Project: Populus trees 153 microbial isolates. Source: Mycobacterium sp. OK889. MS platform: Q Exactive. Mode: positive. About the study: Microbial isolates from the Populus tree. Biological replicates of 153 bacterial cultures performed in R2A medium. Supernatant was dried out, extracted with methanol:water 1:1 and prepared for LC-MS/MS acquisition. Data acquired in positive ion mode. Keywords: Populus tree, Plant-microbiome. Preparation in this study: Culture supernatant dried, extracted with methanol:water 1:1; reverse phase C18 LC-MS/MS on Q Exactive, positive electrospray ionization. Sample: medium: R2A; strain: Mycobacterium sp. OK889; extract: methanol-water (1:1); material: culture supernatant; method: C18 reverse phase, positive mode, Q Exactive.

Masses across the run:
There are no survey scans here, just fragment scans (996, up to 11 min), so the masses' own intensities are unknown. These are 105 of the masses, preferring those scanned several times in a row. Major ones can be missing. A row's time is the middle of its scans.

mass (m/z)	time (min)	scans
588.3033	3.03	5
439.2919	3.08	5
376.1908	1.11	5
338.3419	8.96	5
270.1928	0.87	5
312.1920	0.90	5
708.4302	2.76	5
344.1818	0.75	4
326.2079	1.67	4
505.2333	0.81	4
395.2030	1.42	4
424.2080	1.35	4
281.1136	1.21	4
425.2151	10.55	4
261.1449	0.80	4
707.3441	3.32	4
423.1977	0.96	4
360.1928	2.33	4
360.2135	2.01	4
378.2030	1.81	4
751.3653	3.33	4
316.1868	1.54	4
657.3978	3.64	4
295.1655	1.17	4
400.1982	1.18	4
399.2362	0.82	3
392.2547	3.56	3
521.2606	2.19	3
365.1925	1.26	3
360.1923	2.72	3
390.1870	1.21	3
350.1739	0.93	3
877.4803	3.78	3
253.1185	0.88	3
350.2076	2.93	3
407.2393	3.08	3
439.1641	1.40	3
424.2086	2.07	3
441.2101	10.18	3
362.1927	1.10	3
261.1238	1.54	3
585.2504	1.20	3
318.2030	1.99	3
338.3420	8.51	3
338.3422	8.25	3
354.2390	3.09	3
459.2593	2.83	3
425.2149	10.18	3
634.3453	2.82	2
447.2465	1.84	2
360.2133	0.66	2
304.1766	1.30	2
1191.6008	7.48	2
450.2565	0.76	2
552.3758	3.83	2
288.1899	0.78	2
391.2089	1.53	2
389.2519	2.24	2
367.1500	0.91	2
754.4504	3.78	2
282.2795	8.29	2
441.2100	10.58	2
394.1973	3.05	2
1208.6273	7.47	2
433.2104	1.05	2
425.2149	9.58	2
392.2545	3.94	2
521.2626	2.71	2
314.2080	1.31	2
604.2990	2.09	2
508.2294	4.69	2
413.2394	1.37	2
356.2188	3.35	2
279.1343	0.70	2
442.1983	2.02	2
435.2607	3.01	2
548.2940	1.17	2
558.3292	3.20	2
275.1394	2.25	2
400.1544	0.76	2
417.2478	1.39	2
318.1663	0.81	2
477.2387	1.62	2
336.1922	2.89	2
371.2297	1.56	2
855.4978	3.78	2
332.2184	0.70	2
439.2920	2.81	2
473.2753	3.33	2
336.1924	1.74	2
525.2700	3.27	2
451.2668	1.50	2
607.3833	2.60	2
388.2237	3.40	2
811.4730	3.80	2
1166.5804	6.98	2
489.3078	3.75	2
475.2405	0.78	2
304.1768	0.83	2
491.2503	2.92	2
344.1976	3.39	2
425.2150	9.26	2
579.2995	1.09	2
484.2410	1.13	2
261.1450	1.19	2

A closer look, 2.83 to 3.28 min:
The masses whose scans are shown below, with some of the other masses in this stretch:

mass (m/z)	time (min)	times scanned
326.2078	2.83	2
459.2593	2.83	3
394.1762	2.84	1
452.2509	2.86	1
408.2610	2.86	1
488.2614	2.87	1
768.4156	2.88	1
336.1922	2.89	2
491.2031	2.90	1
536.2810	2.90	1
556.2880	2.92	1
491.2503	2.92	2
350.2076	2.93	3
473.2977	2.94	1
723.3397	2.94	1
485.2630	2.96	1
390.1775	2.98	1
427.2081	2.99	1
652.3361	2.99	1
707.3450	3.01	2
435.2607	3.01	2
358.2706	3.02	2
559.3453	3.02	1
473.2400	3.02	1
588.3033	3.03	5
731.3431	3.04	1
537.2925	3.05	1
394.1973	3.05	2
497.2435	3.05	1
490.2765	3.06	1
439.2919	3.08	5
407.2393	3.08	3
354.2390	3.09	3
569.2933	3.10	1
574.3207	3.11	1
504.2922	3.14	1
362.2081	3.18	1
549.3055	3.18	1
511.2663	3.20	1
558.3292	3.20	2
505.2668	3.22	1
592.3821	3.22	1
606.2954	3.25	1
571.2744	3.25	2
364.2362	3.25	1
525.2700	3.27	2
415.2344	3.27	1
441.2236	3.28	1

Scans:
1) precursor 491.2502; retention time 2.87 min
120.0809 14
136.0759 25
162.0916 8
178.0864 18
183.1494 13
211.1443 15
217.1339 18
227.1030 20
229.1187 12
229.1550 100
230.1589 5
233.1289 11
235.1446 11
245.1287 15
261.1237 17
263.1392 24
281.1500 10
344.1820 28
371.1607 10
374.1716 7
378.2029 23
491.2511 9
Likely formula C24H34N4O7 ([M+H]+, ion C24H35N4O7+).
Peak formulas, by exact mass: 491.2511: precursor; 378.2029: C19H28N3O5+; 374.1716: C19H24N3O5+; 371.1607: C20H23N2O5+; 344.1820: C15H26N3O6+; 281.1500: C14H21N2O4+; 263.1392: C14H19N2O3+; 261.1237: C14H17N2O3+; 245.1287: C14H17N2O2+; 235.1446: C13H19N2O2+; 233.1289: C13H17N2O2+; 229.1550: C11H21N2O3+; 229.1187: C10H17N2O4+; 227.1030: C10H15N2O4+; 217.1339: C13H17N2O+; 211.1443: C11H19N2O2+; 183.1494: C10H19N2O+; 178.0864: C10H12NO2+; 162.0916: C10H12NO+

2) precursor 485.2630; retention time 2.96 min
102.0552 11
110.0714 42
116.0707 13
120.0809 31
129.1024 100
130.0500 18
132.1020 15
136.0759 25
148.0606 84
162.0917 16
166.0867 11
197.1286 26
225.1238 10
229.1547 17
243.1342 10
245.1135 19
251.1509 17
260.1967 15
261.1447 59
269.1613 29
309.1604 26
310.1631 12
By mass alone: 166.0867 C9H12NO2+, 148.0606 C5H10NO4+, 132.1020 C6H14NO2+, 130.0500 C5H8NO3+, 116.0707 C5H10NO2+, 110.0714 C5H8N3+, 102.0552 C4H8NO2+. Possible markers: 110.0714 (histidine immonium).

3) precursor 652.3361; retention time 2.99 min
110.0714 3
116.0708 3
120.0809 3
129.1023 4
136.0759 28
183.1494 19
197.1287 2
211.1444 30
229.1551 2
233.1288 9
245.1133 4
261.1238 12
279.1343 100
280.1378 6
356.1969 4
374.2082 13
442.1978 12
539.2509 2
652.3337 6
Tentatively CC(C)CC(N)C(=O)N1CCCC1C(=O)NC(Cc1ccc(O)cc1)C(=O)N1CCCC1C(=O)NC(Cc1ccc(O)cc1)C(=O)O or a related isomer (C34H45N5O8, [M+H]+).
Structure candidates for C34H45N5O8 [M+H]+, most likely first: CC(C)CC(N)C(=O)N1CCCC1C(=O)NC(Cc1ccc(O)cc1)C(=O)N1CCCC1C(=O)NC(Cc1ccc(O)cc1)C(=O)O 0.24; CCC(C)C(N)C(=O)N1CCCC1C(=O)NC(Cc1ccc(O)cc1)C(=O)N1CCCC1C(=O)NC(Cc1ccc(O)cc1)C(=O)O (in silico) 0.04; none of these 0.72
Peak formulas, by exact mass: 652.3337: precursor; 442.1978: C23H28N3O6+; 374.2082: C20H28N3O4+; 279.1343: C14H19N2O4+; 261.1238: C14H17N2O3+; 233.1288: C13H17N2O2+; 211.1444: C11H19N2O2+; 183.1494: C10H19N2O+

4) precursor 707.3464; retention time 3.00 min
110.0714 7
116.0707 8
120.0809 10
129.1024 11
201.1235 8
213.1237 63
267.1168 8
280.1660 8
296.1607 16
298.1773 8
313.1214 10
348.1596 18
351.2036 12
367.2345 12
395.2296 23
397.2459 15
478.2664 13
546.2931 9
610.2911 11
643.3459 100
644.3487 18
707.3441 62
Ion C39H44FN8O4+; neutral C39H43FN8O4, RDBE 22; structure open.
Peak formulas, by exact mass: 707.3441: precursor; 610.2911: C37H36N7O2+; 546.2931: C36H37FN3O+; 478.2664: C32H33FN3+; 397.2459: C20H29N8O+; 395.2296: C20H27N8O+; 313.1214: C15H14FN6O+; 296.1607: C14H22N3O4+; 267.1168: C21H15+; 213.1237: C10H17N2O3+; 201.1235: C9H17N2O3+; 116.0707: C5H10NO2+; 110.0714: C5H8N3+

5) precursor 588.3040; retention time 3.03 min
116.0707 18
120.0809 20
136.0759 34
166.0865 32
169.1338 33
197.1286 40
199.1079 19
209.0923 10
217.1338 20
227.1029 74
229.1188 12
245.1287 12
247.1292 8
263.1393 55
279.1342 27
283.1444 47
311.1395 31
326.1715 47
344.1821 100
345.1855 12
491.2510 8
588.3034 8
Likely formula C29H41N5O8 ([M+H]+, ion C29H42N5O8+). Likely class: Polypeptides.
Peak formulas, by exact mass: 588.3034: precursor; 491.2510: C24H35N4O7+; 344.1821: C15H26N3O6+; 326.1715: C15H24N3O5+; 311.1395: C18H19N2O3+; 283.1444: C17H19N2O2+; 279.1342: C14H19N2O4+; 263.1393: C14H19N2O3+; 247.1292: C10H19N2O5+; 245.1287: C14H17N2O2+; 229.1188: C10H17N2O4+; 227.1029: C10H15N2O4+; 217.1338: C13H17N2O+; 209.0923: C10H13N2O3+; 199.1079: C9H15N2O3+; 197.1286: C10H17N2O2+; 169.1338: C9H17N2O+; 166.0865: C9H12NO2+; 116.0707: C5H10NO2+

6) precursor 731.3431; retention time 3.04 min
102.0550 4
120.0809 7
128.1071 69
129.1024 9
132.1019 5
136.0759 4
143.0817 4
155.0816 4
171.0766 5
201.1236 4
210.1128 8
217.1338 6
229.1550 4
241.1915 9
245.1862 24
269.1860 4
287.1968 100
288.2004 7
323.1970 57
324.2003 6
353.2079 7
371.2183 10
By mass alone: 171.0766 C7H11N2O3+, 128.1071 C7H14NO+. Candidate ion formulas, none certain: C35H51N6O9S+, score 0.10.

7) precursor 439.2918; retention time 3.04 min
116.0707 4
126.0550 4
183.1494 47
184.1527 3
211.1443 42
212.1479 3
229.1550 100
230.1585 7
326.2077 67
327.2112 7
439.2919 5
Likely formula C22H38N4O5 ([M+H]+, ion C22H39N4O5+).
Structure candidates for C22H38N4O5 [M+H]+, most likely first: CC(C)CC(N)C(=O)N1CCCC1C(=O)N1CCCC1C(=O)NC(CC(C)C)C(=O)O 0.09; CCC(C)C(N)C(=O)N1CCCC1C(=O)N1CCCC1C(=O)NC(CC(C)C)C(=O)O (in silico) 0.07; CCC(C)C(NC(=O)C1CCCN1C(=O)C1CCCN1C(=O)C(N)CC(C)C)C(=O)O (in silico) 0.04; CCC(C)C(N)C(=O)N1CCCC1C(=O)N1CCCC1C(=O)NC(C(=O)O)C(C)CC (in silico) 0.04; none of these 0.76
Peak formulas, by exact mass: 439.2919: precursor; 326.2077: C16H28N3O4+; 229.1550: C11H21N2O3+; 211.1443: C11H19N2O2+; 183.1494: C10H19N2O+; 126.0550: C6H8NO2+; 116.0707: C5H10NO2+

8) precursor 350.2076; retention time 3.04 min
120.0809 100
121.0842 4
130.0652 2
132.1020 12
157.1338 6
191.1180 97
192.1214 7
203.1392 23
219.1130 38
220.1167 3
Likely formula C18H27N3O4 ([M+H]+, ion C18H28N3O4+).
Structure candidates for C18H27N3O4 [M+H]+, most likely first: Ala-Phe-Leu, CC(C)CC(NC(=O)C(Cc1ccccc1)NC(=O)C(C)N)C(=O)O 0.16; Ala-Phe-Ile, CCC(C)C(NC(=O)C(Cc1ccccc1)NC(=O)C(C)N)C(=O)O 0.12; none of these 0.72
Peak formulas, by exact mass: 219.1130: C12H15N2O2+; 203.1392: C9H19N2O3+; 191.1180: C11H15N2O+; 157.1338: C8H17N2O+; 132.1020: C6H14NO2+

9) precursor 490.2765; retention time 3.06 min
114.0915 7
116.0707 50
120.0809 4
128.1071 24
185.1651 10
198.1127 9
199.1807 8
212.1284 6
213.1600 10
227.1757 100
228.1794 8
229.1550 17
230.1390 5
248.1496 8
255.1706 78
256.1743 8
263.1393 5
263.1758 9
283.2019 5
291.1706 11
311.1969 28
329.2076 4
By mass alone: 128.1071 C7H14NO+, 116.0707 C5H10NO2+, 114.0915 C6H12NO+. Candidate ion formulas, none certain: C22H40N3O9+, score 0.25.

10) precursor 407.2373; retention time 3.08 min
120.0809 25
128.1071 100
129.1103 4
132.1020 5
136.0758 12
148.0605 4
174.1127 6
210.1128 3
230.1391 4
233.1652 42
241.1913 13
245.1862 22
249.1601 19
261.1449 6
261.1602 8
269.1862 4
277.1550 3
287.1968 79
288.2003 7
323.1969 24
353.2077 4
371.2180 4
Likely formula C18H34N2O8 ([M+H]+, ion C18H35N2O8+).
Peak formulas, by exact mass: 371.2180: C18H31N2O6+; 323.1969: C17H27N2O4+; 287.1968: C14H27N2O4+; 269.1862: C14H25N2O3+; 261.1602: C15H21N2O2+; 261.1449: C11H21N2O5+; 245.1862: C12H25N2O3+; 241.1913: C13H25N2O2+; 230.1391: C11H20NO4+; 174.1127: C8H16NO3+; 148.0605: C5H10NO4+; 132.1020: C6H14NO2+; 128.1071: C7H14NO+

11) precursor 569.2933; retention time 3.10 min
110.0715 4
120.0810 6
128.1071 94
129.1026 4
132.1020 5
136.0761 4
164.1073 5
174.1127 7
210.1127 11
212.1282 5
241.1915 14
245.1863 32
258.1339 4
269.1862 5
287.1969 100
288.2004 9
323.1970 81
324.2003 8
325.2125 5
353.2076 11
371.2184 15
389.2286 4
Mass differences fit C12H20O10 to 245.1863. By mass alone: 174.1127 C8H16NO3+, 164.1073 C10H14NO+, 132.1020 C6H14NO2+, 128.1071 C7H14NO+.

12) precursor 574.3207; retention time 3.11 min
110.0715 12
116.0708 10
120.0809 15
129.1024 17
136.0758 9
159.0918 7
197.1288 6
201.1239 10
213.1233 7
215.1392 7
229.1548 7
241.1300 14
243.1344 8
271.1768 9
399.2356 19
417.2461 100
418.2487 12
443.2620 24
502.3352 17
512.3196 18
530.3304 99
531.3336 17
Mass differences fit CO2 to 530.3304. By mass alone: 159.0918 C10H11N2+, 116.0708 C5H10NO2+, 110.0715 C5H8N3+.

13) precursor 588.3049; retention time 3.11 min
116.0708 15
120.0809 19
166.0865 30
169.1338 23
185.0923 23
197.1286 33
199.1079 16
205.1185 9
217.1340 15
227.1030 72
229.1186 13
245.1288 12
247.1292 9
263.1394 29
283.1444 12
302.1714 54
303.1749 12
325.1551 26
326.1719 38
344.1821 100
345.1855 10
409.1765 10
Likely formula C29H41N5O8 ([M+H]+, ion C29H42N5O8+). Likely class: Polypeptides.
Peak formulas, by exact mass: 409.1765: C23H25N2O5+; 344.1821: C15H26N3O6+; 326.1719: C15H24N3O5+; 325.1551: C19H21N2O3+; 302.1714: C13H24N3O5+; 283.1444: C17H19N2O2+; 263.1394: C14H19N2O3+; 247.1292: C10H19N2O5+; 245.1288: C14H17N2O2+; 229.1186: C10H17N2O4+; 227.1030: C10H15N2O4+; 217.1340: C13H17N2O+; 205.1185: C8H17N2O4+; 199.1079: C9H15N2O3+; 197.1286: C10H17N2O2+; 185.0923: C8H13N2O3+; 169.1338: C9H17N2O+; 166.0865: C9H12NO2+; 116.0708: C5H10NO2+

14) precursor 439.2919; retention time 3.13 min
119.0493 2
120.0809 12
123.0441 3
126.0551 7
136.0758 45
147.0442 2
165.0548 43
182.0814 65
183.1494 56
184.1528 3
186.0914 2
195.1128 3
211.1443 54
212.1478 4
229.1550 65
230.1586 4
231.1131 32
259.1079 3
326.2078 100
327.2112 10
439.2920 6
Likely formula C22H38N4O5 ([M+H]+, ion C22H39N4O5+).
Structure candidates for C22H38N4O5 [M+H]+, most likely first: CC(C)CC(N)C(=O)N1CCCC1C(=O)N1CCCC1C(=O)NC(CC(C)C)C(=O)O 0.09; CCC(C)C(N)C(=O)N1CCCC1C(=O)N1CCCC1C(=O)NC(CC(C)C)C(=O)O (in silico) 0.07; CCC(C)C(NC(=O)C1CCCN1C(=O)C1CCCN1C(=O)C(N)CC(C)C)C(=O)O (in silico) 0.04; CCC(C)C(N)C(=O)N1CCCC1C(=O)N1CCCC1C(=O)NC(C(=O)O)C(C)CC (in silico) 0.04; none of these 0.76
Peak formulas, by exact mass: 439.2920: precursor; 326.2078: C16H28N3O4+; 231.1131: C13H15N2O2+; 229.1550: C11H21N2O3+; 211.1443: C11H19N2O2+; 183.1494: C10H19N2O+; 182.0814: C9H12NO3+; 165.0548: C9H9O3+; 126.0551: C6H8NO2+

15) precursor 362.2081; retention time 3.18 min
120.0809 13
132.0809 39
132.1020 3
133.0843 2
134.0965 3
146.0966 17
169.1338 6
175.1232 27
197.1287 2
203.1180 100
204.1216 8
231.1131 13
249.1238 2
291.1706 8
Likely formula C19H27N3O4 ([M+H]+, ion C19H28N3O4+).
Peak formulas, by exact mass: 291.1706: C16H23N2O3+; 231.1131: C13H15N2O2+; 203.1180: C12H15N2O+; 175.1232: C11H15N2+; 169.1338: C9H17N2O+; 146.0966: C10H12N+; 132.0809: C9H10N+

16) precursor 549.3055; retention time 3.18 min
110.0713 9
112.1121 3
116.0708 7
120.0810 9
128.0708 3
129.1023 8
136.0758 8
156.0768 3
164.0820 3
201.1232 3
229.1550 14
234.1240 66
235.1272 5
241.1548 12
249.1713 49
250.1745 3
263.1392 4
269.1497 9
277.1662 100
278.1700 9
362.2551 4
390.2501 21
Best ion formula, uncertain: C26H41N6O7+. This scan alone may not settle the call.
Peak formulas, by exact mass: 277.1662: C14H21N4O2+; 269.1497: C13H21N2O4+; 249.1713: C13H21N4O+; 241.1548: C12H21N2O3+; 234.1240: C12H16N3O2+; 229.1550: C11H21N2O3+; 116.0708: C5H10NO2+; 110.0713: C5H8N3+

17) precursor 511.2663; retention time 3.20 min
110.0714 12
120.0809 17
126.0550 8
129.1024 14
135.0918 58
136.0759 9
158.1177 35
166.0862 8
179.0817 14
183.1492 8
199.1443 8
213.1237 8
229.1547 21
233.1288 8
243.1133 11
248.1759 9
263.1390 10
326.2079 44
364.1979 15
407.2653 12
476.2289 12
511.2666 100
Best ion formula, uncertain: C26H35N6O5+.
Peak formulas, by exact mass: 511.2666: precursor; 476.2289: C26H30N5O4+; 364.1979: C17H26N5O4+; 326.2079: C16H28N3O4+; 263.1390: C14H19N2O3+; 248.1759: C14H22N3O+; 243.1133: C14H15N2O2+; 233.1288: C13H17N2O2+; 229.1547: C11H21N2O3+; 213.1237: C10H17N2O3+; 199.1443: C10H19N2O2+; 183.1492: C10H19N2O+; 179.0817: C9H11N2O2+; 166.0862: C9H12NO2+; 158.1177: C8H16NO2+; 135.0918: C8H11N2+; 126.0550: C6H8NO2+; 110.0714: C5H8N3+

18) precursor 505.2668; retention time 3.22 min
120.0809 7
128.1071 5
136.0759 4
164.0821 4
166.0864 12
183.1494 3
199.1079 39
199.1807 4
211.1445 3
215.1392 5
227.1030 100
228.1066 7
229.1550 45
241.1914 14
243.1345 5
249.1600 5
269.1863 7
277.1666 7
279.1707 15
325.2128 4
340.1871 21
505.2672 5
Likely formula C25H36N4O7 ([M+H]+, ion C25H37N4O7+). This scan alone may not settle the call.
Peak formulas, by exact mass: 505.2672: precursor; 340.1871: C16H26N3O5+; 279.1707: C15H23N2O3+; 277.1666: C14H21N4O2+; 269.1863: C14H25N2O3+; 249.1600: C14H21N2O2+; 243.1345: C11H19N2O4+; 241.1914: C13H25N2O2+; 229.1550: C11H21N2O3+; 227.1030: C10H15N2O4+; 215.1392: C10H19N2O3+; 199.1079: C9H15N2O3+; 166.0864: C9H12NO2+; 164.0821: C8H10N3O+; 128.1071: C7H14NO+

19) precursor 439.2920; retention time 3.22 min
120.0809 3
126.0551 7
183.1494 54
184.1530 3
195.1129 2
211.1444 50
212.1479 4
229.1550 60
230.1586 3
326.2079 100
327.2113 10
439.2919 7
Likely formula C22H38N4O5 ([M+H]+, ion C22H39N4O5+).
Structure candidates for C22H38N4O5 [M+H]+, most likely first: CC(C)CC(N)C(=O)N1CCCC1C(=O)N1CCCC1C(=O)NC(CC(C)C)C(=O)O 0.09; CCC(C)C(N)C(=O)N1CCCC1C(=O)N1CCCC1C(=O)NC(CC(C)C)C(=O)O (in silico) 0.07; CCC(C)C(NC(=O)C1CCCN1C(=O)C1CCCN1C(=O)C(N)CC(C)C)C(=O)O (in silico) 0.04; CCC(C)C(N)C(=O)N1CCCC1C(=O)N1CCCC1C(=O)NC(C(=O)O)C(C)CC (in silico) 0.04; none of these 0.76
Peak formulas, by exact mass: 439.2919: precursor; 326.2079: C16H28N3O4+; 229.1550: C11H21N2O3+; 211.1444: C11H19N2O2+; 183.1494: C10H19N2O+; 126.0551: C6H8NO2+

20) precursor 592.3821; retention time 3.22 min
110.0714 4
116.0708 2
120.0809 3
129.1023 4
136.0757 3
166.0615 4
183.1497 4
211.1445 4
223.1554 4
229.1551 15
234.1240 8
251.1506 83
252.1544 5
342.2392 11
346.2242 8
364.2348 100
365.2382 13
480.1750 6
Tentatively CCC(C)C(NC(=O)C1CCCN1C(=O)C(Cc1cnc[nH]1)NC(=O)C(CC(C)C)NC(=O)C(N)CC(C)C)C(=O)O or a related isomer (C29H49N7O6, [M+H]+).
Peak formulas, by exact mass: 364.2348: C18H30N5O3+; 251.1506: C12H19N4O2+; 234.1240: C12H16N3O2+; 229.1551: C11H21N2O3+; 223.1554: C11H19N4O+; 211.1445: C11H19N2O2+; 110.0714: C5H8N3+

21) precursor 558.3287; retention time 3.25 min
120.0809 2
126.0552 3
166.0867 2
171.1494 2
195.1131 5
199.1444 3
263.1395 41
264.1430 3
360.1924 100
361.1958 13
Likely CC(C)C(N)C(=O)NC(C(=O)N1CCCC1C(=O)N1CCCC1C(=O)NC(Cc1ccccc1)C(=O)O)C(C)C or a close isomer (C29H43N5O6, [M+H]+).
Peak formulas, by exact mass: 360.1924: C19H26N3O4+; 263.1395: C14H19N2O3+; 195.1131: C10H15N2O2+

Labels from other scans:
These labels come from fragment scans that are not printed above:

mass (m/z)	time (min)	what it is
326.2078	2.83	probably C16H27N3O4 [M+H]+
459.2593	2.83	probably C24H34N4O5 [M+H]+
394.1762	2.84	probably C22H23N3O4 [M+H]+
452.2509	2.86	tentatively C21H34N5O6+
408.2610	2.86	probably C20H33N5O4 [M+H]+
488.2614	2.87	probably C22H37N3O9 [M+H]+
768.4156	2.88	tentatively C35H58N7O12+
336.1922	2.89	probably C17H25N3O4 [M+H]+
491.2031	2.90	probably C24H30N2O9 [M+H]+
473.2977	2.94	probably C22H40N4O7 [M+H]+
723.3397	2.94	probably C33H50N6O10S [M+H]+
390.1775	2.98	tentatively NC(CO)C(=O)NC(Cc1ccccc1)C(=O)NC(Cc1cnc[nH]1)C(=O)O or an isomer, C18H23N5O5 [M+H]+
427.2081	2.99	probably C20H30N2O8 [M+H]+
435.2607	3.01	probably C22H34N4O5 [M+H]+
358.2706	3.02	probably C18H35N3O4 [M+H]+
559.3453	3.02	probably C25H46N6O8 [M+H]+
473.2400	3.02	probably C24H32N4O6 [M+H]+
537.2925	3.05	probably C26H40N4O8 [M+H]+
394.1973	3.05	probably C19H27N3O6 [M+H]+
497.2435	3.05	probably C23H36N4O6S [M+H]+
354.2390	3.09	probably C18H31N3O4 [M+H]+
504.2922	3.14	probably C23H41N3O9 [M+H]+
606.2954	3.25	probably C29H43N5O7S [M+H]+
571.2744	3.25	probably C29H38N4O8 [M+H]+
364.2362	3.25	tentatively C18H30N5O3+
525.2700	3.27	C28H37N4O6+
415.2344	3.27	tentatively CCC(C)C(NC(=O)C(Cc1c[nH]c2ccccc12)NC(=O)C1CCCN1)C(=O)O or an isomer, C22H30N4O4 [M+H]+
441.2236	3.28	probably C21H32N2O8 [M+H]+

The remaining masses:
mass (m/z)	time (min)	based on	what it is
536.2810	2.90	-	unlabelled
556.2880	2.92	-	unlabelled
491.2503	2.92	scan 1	probably C24H34N4O7 [M+H]+
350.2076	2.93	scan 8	probably C18H27N3O4 [M+H]+
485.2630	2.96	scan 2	unlabelled
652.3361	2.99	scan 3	tentatively CC(C)CC(N)C(=O)N1CCCC1C(=O)NC(Cc1ccc(O)cc1)C(=O)N1CCCC1C(=O)NC(Cc1ccc(O)cc1)C(=O)O or an isomer, C34H45N5O8 [M+H]+
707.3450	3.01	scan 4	C39H44FN8O4+
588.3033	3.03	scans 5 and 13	probably C29H41N5O8 [M+H]+
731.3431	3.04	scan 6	unlabelled
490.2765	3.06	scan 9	unlabelled
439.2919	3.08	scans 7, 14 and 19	probably C22H38N4O5 [M+H]+
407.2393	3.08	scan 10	probably C18H34N2O8 [M+H]+
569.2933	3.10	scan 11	unlabelled
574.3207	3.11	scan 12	unlabelled
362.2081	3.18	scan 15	probably C19H27N3O4 [M+H]+
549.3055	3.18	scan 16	tentatively C26H41N6O7+
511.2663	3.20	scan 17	tentatively C26H35N6O5+
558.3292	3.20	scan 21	likely CC(C)C(N)C(=O)NC(C(=O)N1CCCC1C(=O)N1CCCC1C(=O)NC(Cc1ccccc1)C(=O)O)C(C)C or an isomer, C29H43N5O6 [M+H]+
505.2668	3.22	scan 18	probably C25H36N4O7 [M+H]+
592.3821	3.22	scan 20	tentatively CCC(C)C(NC(=O)C1CCCN1C(=O)C(Cc1cnc[nH]1)NC(=O)C(CC(C)C)NC(=O)C(N)CC(C)C)C(=O)O or an isomer, C29H49N7O6 [M+H]+